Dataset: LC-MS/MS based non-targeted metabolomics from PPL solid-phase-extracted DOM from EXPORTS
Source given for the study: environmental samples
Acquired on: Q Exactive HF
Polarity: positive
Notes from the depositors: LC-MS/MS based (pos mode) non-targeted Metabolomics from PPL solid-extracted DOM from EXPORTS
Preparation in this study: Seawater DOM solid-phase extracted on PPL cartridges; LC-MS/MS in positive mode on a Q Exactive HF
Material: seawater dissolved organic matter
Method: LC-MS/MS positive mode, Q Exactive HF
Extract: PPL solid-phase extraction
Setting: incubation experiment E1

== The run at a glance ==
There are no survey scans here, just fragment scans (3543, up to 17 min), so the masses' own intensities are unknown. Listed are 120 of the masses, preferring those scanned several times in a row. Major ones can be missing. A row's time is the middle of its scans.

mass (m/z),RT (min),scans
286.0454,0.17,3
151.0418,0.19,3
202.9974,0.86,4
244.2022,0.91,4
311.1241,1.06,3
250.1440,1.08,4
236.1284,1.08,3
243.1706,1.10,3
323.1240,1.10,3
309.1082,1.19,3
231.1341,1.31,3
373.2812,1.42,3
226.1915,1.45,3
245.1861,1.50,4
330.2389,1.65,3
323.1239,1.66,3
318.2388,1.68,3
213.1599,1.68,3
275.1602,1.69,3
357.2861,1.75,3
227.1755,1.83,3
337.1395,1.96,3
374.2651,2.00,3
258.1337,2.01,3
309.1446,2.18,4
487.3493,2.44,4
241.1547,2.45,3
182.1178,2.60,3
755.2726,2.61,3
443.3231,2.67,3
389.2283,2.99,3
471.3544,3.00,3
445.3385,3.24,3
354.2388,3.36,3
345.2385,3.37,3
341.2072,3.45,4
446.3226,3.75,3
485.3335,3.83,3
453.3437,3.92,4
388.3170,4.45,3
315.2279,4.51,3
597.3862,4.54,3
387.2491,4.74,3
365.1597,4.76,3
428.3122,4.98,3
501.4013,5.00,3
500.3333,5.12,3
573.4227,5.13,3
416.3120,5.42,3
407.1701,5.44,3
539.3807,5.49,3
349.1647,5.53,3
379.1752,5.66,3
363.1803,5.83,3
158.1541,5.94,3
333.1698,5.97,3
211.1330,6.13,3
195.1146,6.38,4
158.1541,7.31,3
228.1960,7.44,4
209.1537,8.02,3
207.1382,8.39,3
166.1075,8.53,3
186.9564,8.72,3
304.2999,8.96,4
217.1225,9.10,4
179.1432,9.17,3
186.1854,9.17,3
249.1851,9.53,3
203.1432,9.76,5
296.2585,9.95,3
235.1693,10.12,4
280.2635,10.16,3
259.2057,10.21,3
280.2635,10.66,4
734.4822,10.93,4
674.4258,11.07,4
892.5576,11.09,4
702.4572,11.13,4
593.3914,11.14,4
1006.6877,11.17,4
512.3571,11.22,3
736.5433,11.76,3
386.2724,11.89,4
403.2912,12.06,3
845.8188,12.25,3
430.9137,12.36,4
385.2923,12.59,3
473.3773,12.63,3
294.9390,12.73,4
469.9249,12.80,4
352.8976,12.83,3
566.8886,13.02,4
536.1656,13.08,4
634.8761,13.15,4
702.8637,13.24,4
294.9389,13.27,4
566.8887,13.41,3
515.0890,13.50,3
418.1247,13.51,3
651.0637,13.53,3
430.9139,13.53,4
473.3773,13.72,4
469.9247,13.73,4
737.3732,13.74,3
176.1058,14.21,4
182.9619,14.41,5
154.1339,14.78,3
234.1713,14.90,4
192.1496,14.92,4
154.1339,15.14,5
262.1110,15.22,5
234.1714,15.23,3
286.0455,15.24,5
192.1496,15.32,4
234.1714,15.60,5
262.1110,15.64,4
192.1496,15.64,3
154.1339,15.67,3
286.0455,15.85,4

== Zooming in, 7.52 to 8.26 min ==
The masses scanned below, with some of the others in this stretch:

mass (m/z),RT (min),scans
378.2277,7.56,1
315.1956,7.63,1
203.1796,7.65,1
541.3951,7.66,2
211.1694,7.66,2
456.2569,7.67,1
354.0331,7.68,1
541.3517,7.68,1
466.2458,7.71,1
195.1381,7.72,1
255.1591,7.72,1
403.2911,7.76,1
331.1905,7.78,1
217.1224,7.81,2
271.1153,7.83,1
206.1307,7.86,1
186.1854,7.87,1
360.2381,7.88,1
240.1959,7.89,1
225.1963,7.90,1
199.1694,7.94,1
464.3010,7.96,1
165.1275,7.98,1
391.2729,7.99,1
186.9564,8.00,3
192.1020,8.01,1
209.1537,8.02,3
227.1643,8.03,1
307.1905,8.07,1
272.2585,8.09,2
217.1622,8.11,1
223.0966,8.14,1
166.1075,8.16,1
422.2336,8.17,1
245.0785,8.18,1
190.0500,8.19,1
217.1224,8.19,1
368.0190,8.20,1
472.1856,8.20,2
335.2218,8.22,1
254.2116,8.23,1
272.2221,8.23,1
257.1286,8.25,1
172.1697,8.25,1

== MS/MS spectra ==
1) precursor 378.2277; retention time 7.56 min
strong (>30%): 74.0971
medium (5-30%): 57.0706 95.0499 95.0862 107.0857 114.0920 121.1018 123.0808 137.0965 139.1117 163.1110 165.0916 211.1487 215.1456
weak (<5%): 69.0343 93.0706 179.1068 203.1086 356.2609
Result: Tentative composition C21H32NO5+.
Peaks: 57.0706 = C4H9+; 69.0343 = C4H5O+; 74.0971 = C4H12N+; 93.0706 = C7H9+; 95.0499 = C6H7O+; 95.0862 = C7H11+; 107.0857 = C8H11+; 114.0920 = C6H12NO+; 121.1018 = C9H13+; 123.0808 = C8H11O+; 137.0965 = C9H13O+; 139.1117 = C9H15O+; 165.0916 = C10H13O2+; 179.1068 = C11H15O2+ (loss of C10H17NO3); 211.1487 = C16H19+ (loss of C5H13NO5)

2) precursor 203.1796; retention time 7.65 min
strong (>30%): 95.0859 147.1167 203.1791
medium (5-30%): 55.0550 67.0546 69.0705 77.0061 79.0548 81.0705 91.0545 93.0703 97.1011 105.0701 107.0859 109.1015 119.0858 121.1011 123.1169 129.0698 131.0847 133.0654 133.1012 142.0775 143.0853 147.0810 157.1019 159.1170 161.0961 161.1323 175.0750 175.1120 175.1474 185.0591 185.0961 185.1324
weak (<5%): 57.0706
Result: Composition C15H23+; not identified further.
Peaks: 55.0550 = C4H7+ (loss of C11H16); 57.0706 = C4H9+ (loss of C11H14); 67.0546 = C5H7+ (loss of C10H16); 69.0705 = C5H9+ (loss of C10H14); 79.0548 = C6H7+ (loss of C9H16); 81.0705 = C6H9+ (loss of C9H14); 91.0545 = C7H7+ (loss of C8H16); 93.0703 = C7H9+ (loss of C8H14); 95.0859 = C7H11+ (loss of C8H12); 97.1011 = C7H13+ (loss of C8H10); 105.0701 = C8H9+ (loss of C7H14); 107.0859 = C8H11+ (loss of C7H12); 109.1015 = C8H13+ (loss of C7H10); 119.0858 = C9H11+ (loss of C6H12); 121.1011 = C9H13+ (loss of C6H10); 123.1169 = C9H15+ (loss of C6H8); 133.1012 = C10H13+ (loss of C5H10); 147.1167 = C11H15+ (loss of C4H8); 159.1170 = C12H15+ (loss of C3H8); 161.1323 = C12H17+ (loss of C3H6); 203.1791 = C15H23+ (precursor)

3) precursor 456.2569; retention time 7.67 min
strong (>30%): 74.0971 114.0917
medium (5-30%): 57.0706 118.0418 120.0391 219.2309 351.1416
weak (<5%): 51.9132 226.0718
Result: Tentative composition C21H39NNaO8+. Another ion of the same compound would help confirm this.
Peaks: 57.0706 = C4H9+; 74.0971 = C4H12N+; 114.0917 = C6H12NO+; 118.0418 = C8H6O+•

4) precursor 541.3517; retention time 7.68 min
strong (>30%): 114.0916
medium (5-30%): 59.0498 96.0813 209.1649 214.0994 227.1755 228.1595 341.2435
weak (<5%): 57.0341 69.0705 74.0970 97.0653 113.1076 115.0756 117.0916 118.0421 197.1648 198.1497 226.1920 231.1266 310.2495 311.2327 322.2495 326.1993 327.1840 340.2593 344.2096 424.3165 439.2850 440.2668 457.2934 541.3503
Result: Fragments with one fitting formula: 114.0916 C6H12NO+, 96.0813 C6H10N+, 59.0498 C3H7O+.

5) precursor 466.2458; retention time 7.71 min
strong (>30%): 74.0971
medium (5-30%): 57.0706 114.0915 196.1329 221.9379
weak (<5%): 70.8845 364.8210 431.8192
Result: Fragments with one fitting formula: 114.0915 C6H12NO+, 74.0971 C4H12N+.

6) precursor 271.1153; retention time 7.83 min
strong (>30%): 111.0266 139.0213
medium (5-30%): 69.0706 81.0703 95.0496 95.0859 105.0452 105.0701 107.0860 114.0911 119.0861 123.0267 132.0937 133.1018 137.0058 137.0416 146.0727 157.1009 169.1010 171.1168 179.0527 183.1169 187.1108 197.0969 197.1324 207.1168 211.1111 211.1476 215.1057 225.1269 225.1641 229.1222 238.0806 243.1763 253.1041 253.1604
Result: Likely formula C17H18OS ([M+H]+, ion C17H19OS+).
Peaks: 69.0706 = C5H9+; 81.0703 = C6H9+ (loss of C11H10OS); 95.0496 = C6H7O+ (loss of C11H12S); 95.0859 = C7H11+ (loss of C10H8OS); 105.0701 = C8H9+ (loss of C9H10OS); 107.0860 = C8H11+ (loss of C9H8OS); 111.0266 = C6H7S+ (loss of C11H12O); 119.0861 = C9H11+ (loss of C8H8OS); 123.0267 = C7H7S+ (loss of C10H12O); 133.1018 = C10H13+ (loss of C7H6OS); 137.0058 = C7H5OS+ (loss of C10H14); 137.0416 = C8H9S+ (loss of C9H10O); 139.0213 = C7H7OS+ (loss of C10H12); 157.1009 = C12H13+ (loss of C5H6OS); 169.1010 = C13H13+ (loss of C4H6OS); 171.1168 = C13H15+ (loss of C4H4OS); 179.0527 = C10H11OS+ (loss of C7H8); 183.1169 = C14H15+ (loss of C3H4OS); 197.0969 = C14H13O+ (loss of C3H6S); 197.1324 = C15H17+ (loss of C2H2OS); 207.1168 = C16H15+ (loss of CH4OS)

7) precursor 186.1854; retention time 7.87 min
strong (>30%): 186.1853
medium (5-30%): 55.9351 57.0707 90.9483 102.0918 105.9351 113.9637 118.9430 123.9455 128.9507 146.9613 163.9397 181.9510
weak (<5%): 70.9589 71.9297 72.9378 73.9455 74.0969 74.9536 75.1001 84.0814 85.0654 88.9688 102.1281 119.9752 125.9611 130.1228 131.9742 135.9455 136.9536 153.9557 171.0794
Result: Likely formula C11H23NO ([M+H]+, ion C11H24NO+).

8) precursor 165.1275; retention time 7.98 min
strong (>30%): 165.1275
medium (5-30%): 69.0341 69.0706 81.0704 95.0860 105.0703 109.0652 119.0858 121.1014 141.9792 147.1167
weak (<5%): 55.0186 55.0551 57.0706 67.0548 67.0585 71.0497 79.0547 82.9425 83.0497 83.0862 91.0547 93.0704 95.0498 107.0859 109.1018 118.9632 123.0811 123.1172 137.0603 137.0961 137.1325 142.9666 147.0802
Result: Composition C11H17O+; not identified further.
Peaks: 55.0551 = C4H7+ (loss of C7H10O); 57.0706 = C4H9+ (loss of C7H8O); 67.0548 = C5H7+ (loss of C6H10O); 69.0341 = C4H5O+ (loss of C7H12); 69.0706 = C5H9+ (loss of C6H8O); 71.0497 = C4H7O+ (loss of C7H10); 79.0547 = C6H7+ (loss of C5H10O); 81.0704 = C6H9+ (loss of C5H8O); 83.0497 = C5H7O+ (loss of C6H10); 91.0547 = C7H7+ (loss of C4H10O); 93.0704 = C7H9+ (loss of C4H8O); 95.0498 = C6H7O+ (loss of C5H10); 95.0860 = C7H11+ (loss of C4H6O); 105.0703 = C8H9+ (loss of C3H8O); 107.0859 = C8H11+ (loss of C3H6O); 109.0652 = C7H9O+ (loss of C4H8); 109.1018 = C8H13+ (loss of C3H4O); 119.0858 = C9H11+ (loss of C2H6O); 121.1014 = C9H13+ (loss of C2H4O); 123.0811 = C8H11O+ (loss of C3H6); 123.1172 = C9H15+ (loss of C2H2O); 137.0961 = C9H13O+ (loss of C2H4); 147.1167 = C11H15+ (loss of H2O); 165.1275 = C11H17O+ (precursor)

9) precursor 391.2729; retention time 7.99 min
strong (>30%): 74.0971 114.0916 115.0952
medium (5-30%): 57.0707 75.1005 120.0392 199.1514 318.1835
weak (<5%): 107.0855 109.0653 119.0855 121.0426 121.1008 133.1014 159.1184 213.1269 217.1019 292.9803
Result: Fragments with one fitting formula: 114.0916 C6H12NO+, 74.0971 C4H12N+.

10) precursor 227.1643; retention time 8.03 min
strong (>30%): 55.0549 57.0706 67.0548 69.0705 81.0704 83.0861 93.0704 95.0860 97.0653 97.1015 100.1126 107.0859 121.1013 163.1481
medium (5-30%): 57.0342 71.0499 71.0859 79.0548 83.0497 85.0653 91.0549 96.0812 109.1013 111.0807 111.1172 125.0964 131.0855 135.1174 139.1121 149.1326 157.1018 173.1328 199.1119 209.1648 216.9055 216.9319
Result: Composition C13H23O3+; not identified further.
Peaks: 55.0549 = C4H7+ (loss of C9H16O3); 57.0342 = C3H5O+ (loss of C10H18O2); 57.0706 = C4H9+ (loss of C9H14O3); 67.0548 = C5H7+ (loss of C8H16O3); 69.0705 = C5H9+ (loss of C8H14O3); 71.0499 = C4H7O+ (loss of C9H16O2); 71.0859 = C5H11+ (loss of C8H12O3); 79.0548 = C6H7+ (loss of C7H16O3); 81.0704 = C6H9+ (loss of C7H14O3); 83.0497 = C5H7O+ (loss of C8H16O2); 83.0861 = C6H11+ (loss of C7H12O3); 85.0653 = C5H9O+ (loss of C8H14O2); 91.0549 = C7H7+; 93.0704 = C7H9+ (loss of C6H14O3); 95.0860 = C7H11+ (loss of C6H12O3); 97.0653 = C6H9O+ (loss of C7H14O2); 97.1015 = C7H13+ (loss of C6H10O3); 107.0859 = C8H11+ (loss of C5H12O3); 109.1013 = C8H13+ (loss of C5H10O3); 111.0807 = C7H11O+ (loss of C6H12O2); 111.1172 = C8H15+ (loss of C5H8O3); 121.1013 = C9H13+ (loss of C4H10O3); 125.0964 = C8H13O+ (loss of C5H10O2); 131.0855 = C10H11+; 135.1174 = C10H15+ (loss of C3H8O3); 139.1121 = C9H15O+ (loss of C4H8O2); 149.1326 = C11H17+ (loss of C2H6O3); 157.1018 = C12H13+; 163.1481 = C12H19+ (loss of CH2O2 + H2O); 173.1328 = C13H17+ (loss of 3 H2O)

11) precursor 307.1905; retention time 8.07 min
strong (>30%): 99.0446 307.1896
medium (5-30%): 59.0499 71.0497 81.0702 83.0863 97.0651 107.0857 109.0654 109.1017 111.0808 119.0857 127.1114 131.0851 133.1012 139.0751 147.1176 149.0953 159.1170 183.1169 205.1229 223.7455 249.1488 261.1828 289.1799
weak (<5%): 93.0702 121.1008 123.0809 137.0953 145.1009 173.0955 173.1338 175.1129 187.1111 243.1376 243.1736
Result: Composition C18H27O4+; not identified further.
Peaks: 59.0499 = C3H7O+; 71.0497 = C4H7O+; 81.0702 = C6H9+; 83.0863 = C6H11+; 93.0702 = C7H9+; 97.0651 = C6H9O+; 99.0446 = C5H7O2+; 107.0857 = C8H11+; 109.0654 = C7H9O+ (loss of C11H18O3); 109.1017 = C8H13+ (loss of C10H14O4); 111.0808 = C7H11O+ (loss of C11H16O3); 119.0857 = C9H11+ (loss of C9H16O4); 121.1008 = C9H13+ (loss of C9H14O4); 123.0809 = C8H11O+ (loss of C10H16O3); 127.1114 = C8H15O+ (loss of C10H12O3); 131.0851 = C10H11+ (loss of C8H16O4); 133.1012 = C10H13+ (loss of C8H14O4); 139.0751 = C8H11O2+ (loss of C10H16O2); 145.1009 = C11H13+ (loss of C7H14O4); 147.1176 = C11H15+ (loss of C7H12O4); 159.1170 = C12H15+ (loss of C6H12O4); 173.1338 = C13H17+ (loss of C5H10O4); 175.1129 = C12H15O+ (loss of C6H12O3); 205.1229 = C13H17O2+ (loss of C5H10O2); 249.1488 = C15H21O3+ (loss of C3H6O); 289.1799 = C18H25O3+ (loss of H2O); 307.1896 = C18H27O4+ (precursor)

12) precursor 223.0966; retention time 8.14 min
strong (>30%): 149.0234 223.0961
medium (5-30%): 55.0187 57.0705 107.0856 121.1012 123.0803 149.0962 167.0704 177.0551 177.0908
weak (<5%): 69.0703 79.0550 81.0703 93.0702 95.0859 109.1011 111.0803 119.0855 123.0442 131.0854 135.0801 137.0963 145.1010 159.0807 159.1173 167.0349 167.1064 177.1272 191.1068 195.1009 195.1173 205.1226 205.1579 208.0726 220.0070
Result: Likely formula C12H14O4 ([M+H]+, ion C12H15O4+).
Peaks: 55.0187 = C3H3O+ (loss of C9H12O3); 57.0705 = C4H9+ (loss of C8H6O4); 81.0703 = C6H9+ (loss of C6H6O4); 93.0702 = C7H9+ (loss of C5H6O4); 95.0859 = C7H11+ (loss of C5H4O4); 107.0856 = C8H11+ (loss of C4H4O4); 111.0803 = C7H11O+ (loss of C5H4O3); 119.0855 = C9H11+ (loss of C3H4O4); 121.1012 = C9H13+ (loss of C3H2O4); 123.0803 = C8H11O+ (loss of C4H4O3); 131.0854 = C10H11+ (loss of C2H4O4); 135.0801 = C9H11O+ (loss of C3H4O3); 149.0234 = C8H5O3+ (loss of C4H10O); 149.0962 = C10H13O+ (loss of C2H2O3); 167.0704 = C9H11O3+ (loss of C3H4O); 177.0551 = C10H9O3+ (loss of C2H6O); 177.0908 = C11H13O2+ (loss of CH2O2); 223.0961 = C12H15O4+ (precursor)

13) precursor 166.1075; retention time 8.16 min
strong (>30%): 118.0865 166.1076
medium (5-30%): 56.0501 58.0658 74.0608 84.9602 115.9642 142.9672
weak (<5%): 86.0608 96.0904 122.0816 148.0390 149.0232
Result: Composition C6H16NO4+; not identified further.
Chance of each structure for C6H15NO4 [M+H]+: 2-hydroxy-N,N-bis(2-hydroxyethyl)ethanamine oxide, [O-][N+](CCO)(CCO)CCO 0.48; other 0.52
Peaks: 56.0501 = C3H6N+; 58.0658 = C3H8N+ (loss of C3H8O4); 74.0608 = C3H8NO+ (loss of C3H8O3); 118.0865 = C5H12NO2+ (loss of CH4O2); 122.0816 = C4H12NO3+ (loss of C2H4O); 166.1076 = C6H16NO4+ (precursor)

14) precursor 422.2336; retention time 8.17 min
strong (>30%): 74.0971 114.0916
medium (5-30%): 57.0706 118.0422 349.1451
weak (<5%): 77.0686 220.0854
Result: Fragments with one fitting formula: 114.0916 C6H12NO+, 74.0971 C4H12N+.

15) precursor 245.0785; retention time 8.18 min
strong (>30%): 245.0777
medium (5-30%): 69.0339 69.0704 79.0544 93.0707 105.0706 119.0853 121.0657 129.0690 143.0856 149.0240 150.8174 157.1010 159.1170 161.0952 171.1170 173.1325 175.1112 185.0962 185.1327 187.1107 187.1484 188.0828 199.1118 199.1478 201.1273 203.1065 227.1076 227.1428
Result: Elutes with scan 12, and the two masses fit one molecule, C12H14O4, as [M+H]+ there and [M+Na]+ here. Without that clue: Fragments with one fitting formula: 143.0856 C11H11+, 121.0657 C8H9O+, 105.0706 C8H9+, 93.0707 C7H9+, 79.0544 C6H7+, 69.0704 C5H9+, 69.0339 C4H5O+.

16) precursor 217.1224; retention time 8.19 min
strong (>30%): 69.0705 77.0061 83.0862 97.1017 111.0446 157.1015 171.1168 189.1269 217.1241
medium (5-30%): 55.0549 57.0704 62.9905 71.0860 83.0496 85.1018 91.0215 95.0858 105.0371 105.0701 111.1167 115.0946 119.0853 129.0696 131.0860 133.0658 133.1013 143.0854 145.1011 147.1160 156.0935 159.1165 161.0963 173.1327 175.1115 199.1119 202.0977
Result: Composition C14H17O2+; not identified further.
Peaks: 55.0549 = C4H7+ (loss of C10H10O2); 57.0704 = C4H9+ (loss of C10H8O2); 69.0705 = C5H9+ (loss of C9H8O2); 71.0860 = C5H11+ (loss of C9H6O2); 83.0496 = C5H7O+ (loss of C9H10O); 83.0862 = C6H11+ (loss of C8H6O2); 85.1018 = C6H13+ (loss of C8H4O2); 95.0858 = C7H11+ (loss of C7H6O2); 97.1017 = C7H13+ (loss of C7H4O2); 105.0701 = C8H9+ (loss of C6H8O2); 111.0446 = C6H7O2+ (loss of C8H10); 119.0853 = C9H11+ (loss of C5H6O2); 129.0696 = C10H9+ (loss of C4H8O2); 131.0860 = C10H11+ (loss of C4H6O2); 133.0658 = C9H9O+ (loss of C5H8O); 133.1013 = C10H13+ (loss of C4H4O2); 143.0854 = C11H11+ (loss of C3H6O2); 145.1011 = C11H13+ (loss of C3H4O2); 156.0935 = C12H12+•; 157.1015 = C12H13+ (loss of C2H4O2); 159.1165 = C12H15+ (loss of C2H2O2); 161.0963 = C11H13O+ (loss of C3H4O); 171.1168 = C13H15+ (loss of CH2O2); 173.1327 = C13H17+ (loss of CO2); 175.1115 = C12H15O+ (loss of C2H2O); 199.1119 = C14H15O+ (loss of H2O); 217.1241 = C14H17O2+ (precursor)

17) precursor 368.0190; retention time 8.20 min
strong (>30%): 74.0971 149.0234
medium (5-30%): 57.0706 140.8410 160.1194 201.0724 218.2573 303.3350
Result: Fragments with one fitting formula: 149.0234 C8H5O3+, 74.0971 C4H12N+. Commonly read as 149.0234 (phthalate), though other structures fit.

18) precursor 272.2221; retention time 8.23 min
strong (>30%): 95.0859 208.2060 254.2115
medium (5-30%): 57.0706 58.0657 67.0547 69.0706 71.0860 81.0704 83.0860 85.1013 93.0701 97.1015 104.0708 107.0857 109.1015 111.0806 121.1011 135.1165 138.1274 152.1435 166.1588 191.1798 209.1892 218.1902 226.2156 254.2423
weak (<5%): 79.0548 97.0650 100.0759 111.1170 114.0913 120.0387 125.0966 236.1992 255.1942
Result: Likely formula C15H29NO3 ([M+H]+, ion C15H30NO3+).
Chance of each structure for C15H29NO3 [M+H]+: 15-amino-15-oxopentadecanoic acid, NC(=O)CCCCCCCCCCCCCC(=O)O (in silico) 0.16; other 0.84
Peaks: 57.0706 = C4H9+; 58.0657 = C3H8N+; 67.0547 = C5H7+; 69.0706 = C5H9+; 71.0860 = C5H11+; 81.0704 = C6H9+ (loss of C9H21NO3); 83.0860 = C6H11+ (loss of C9H19NO3); 85.1013 = C6H13+ (loss of C9H17NO3); 93.0701 = C7H9+; 95.0859 = C7H11+ (loss of C8H19NO3); 97.0650 = C6H9O+ (loss of C9H21NO2); 97.1015 = C7H13+ (loss of C8H17NO3); 100.0759 = C5H10NO+ (loss of C10H20O2); 104.0708 = C4H10NO2+ (loss of C11H20O); 107.0857 = C8H11+; 109.1015 = C8H13+ (loss of C7H17NO3); 111.0806 = C7H11O+ (loss of C8H19NO2); 111.1170 = C8H15+ (loss of C7H15NO3); 114.0913 = C6H12NO+ (loss of C9H18O2); 121.1011 = C9H13+; 125.0966 = C8H13O+ (loss of C7H17NO2); 135.1165 = C10H15+; 138.1274 = C9H16N+ (loss of C6H14O3); 152.1435 = C10H18N+ (loss of C5H12O3); 166.1588 = C11H20N+ (loss of C4H10O3); 191.1798 = C14H23+; 208.2060 = C14H26N+ (loss of CH2O2 + H2O); 218.1902 = C15H24N+ (loss of 3 H2O); 254.2115 = C15H28NO2+ (loss of H2O)

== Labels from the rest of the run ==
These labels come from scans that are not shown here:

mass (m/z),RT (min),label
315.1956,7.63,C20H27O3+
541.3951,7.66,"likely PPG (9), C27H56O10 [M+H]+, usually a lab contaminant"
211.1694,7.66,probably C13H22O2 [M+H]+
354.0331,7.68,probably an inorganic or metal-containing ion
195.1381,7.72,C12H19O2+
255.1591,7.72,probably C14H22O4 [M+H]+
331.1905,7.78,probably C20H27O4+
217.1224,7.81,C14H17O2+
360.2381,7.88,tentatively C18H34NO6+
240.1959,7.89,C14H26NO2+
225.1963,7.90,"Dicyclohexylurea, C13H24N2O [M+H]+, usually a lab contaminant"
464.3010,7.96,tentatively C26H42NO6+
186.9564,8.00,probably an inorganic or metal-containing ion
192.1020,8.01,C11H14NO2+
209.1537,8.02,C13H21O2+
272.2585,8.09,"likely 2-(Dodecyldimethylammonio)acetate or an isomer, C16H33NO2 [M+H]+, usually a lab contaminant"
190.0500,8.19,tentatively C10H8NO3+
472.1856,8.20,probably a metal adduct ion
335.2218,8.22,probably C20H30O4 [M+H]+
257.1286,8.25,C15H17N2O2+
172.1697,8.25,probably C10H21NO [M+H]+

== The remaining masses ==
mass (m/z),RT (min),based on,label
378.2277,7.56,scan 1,tentatively C21H32NO5+
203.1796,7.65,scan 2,C15H23+
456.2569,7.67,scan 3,tentatively C21H39NNaO8+
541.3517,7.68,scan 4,unknown
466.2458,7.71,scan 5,unknown
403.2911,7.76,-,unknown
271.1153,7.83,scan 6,probably C17H18OS [M+H]+
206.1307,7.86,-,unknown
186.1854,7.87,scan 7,probably C11H23NO [M+H]+
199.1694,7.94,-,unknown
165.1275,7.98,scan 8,C11H17O+
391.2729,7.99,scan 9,unknown
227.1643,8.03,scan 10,C13H23O3+
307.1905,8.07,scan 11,C18H27O4+
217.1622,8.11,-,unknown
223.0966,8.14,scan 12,probably C12H14O4 [M+H]+
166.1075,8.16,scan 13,C6H16NO4+
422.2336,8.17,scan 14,unknown
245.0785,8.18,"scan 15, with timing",probably [M+Na]+ of the molecule that gives 223.0966 (C12H14O4)
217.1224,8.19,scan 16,C14H17O2+
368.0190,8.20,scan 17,unknown
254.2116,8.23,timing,probably [M+H-H2O]+ of the molecule that gives 272.2221 (C15H29NO3)
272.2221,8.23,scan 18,probably C15H29NO3 [M+H]+

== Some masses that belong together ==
- At 8.14 min, 2 masses probably come from one molecule, C12H14O4: 223.0966 [M+H]+ and 245.0785 [M+Na]+.
- At 8.23 min, 2 masses probably come from one molecule, C15H29NO3: 272.2221 [M+H]+ and 254.2116 [M+H-H2O]+.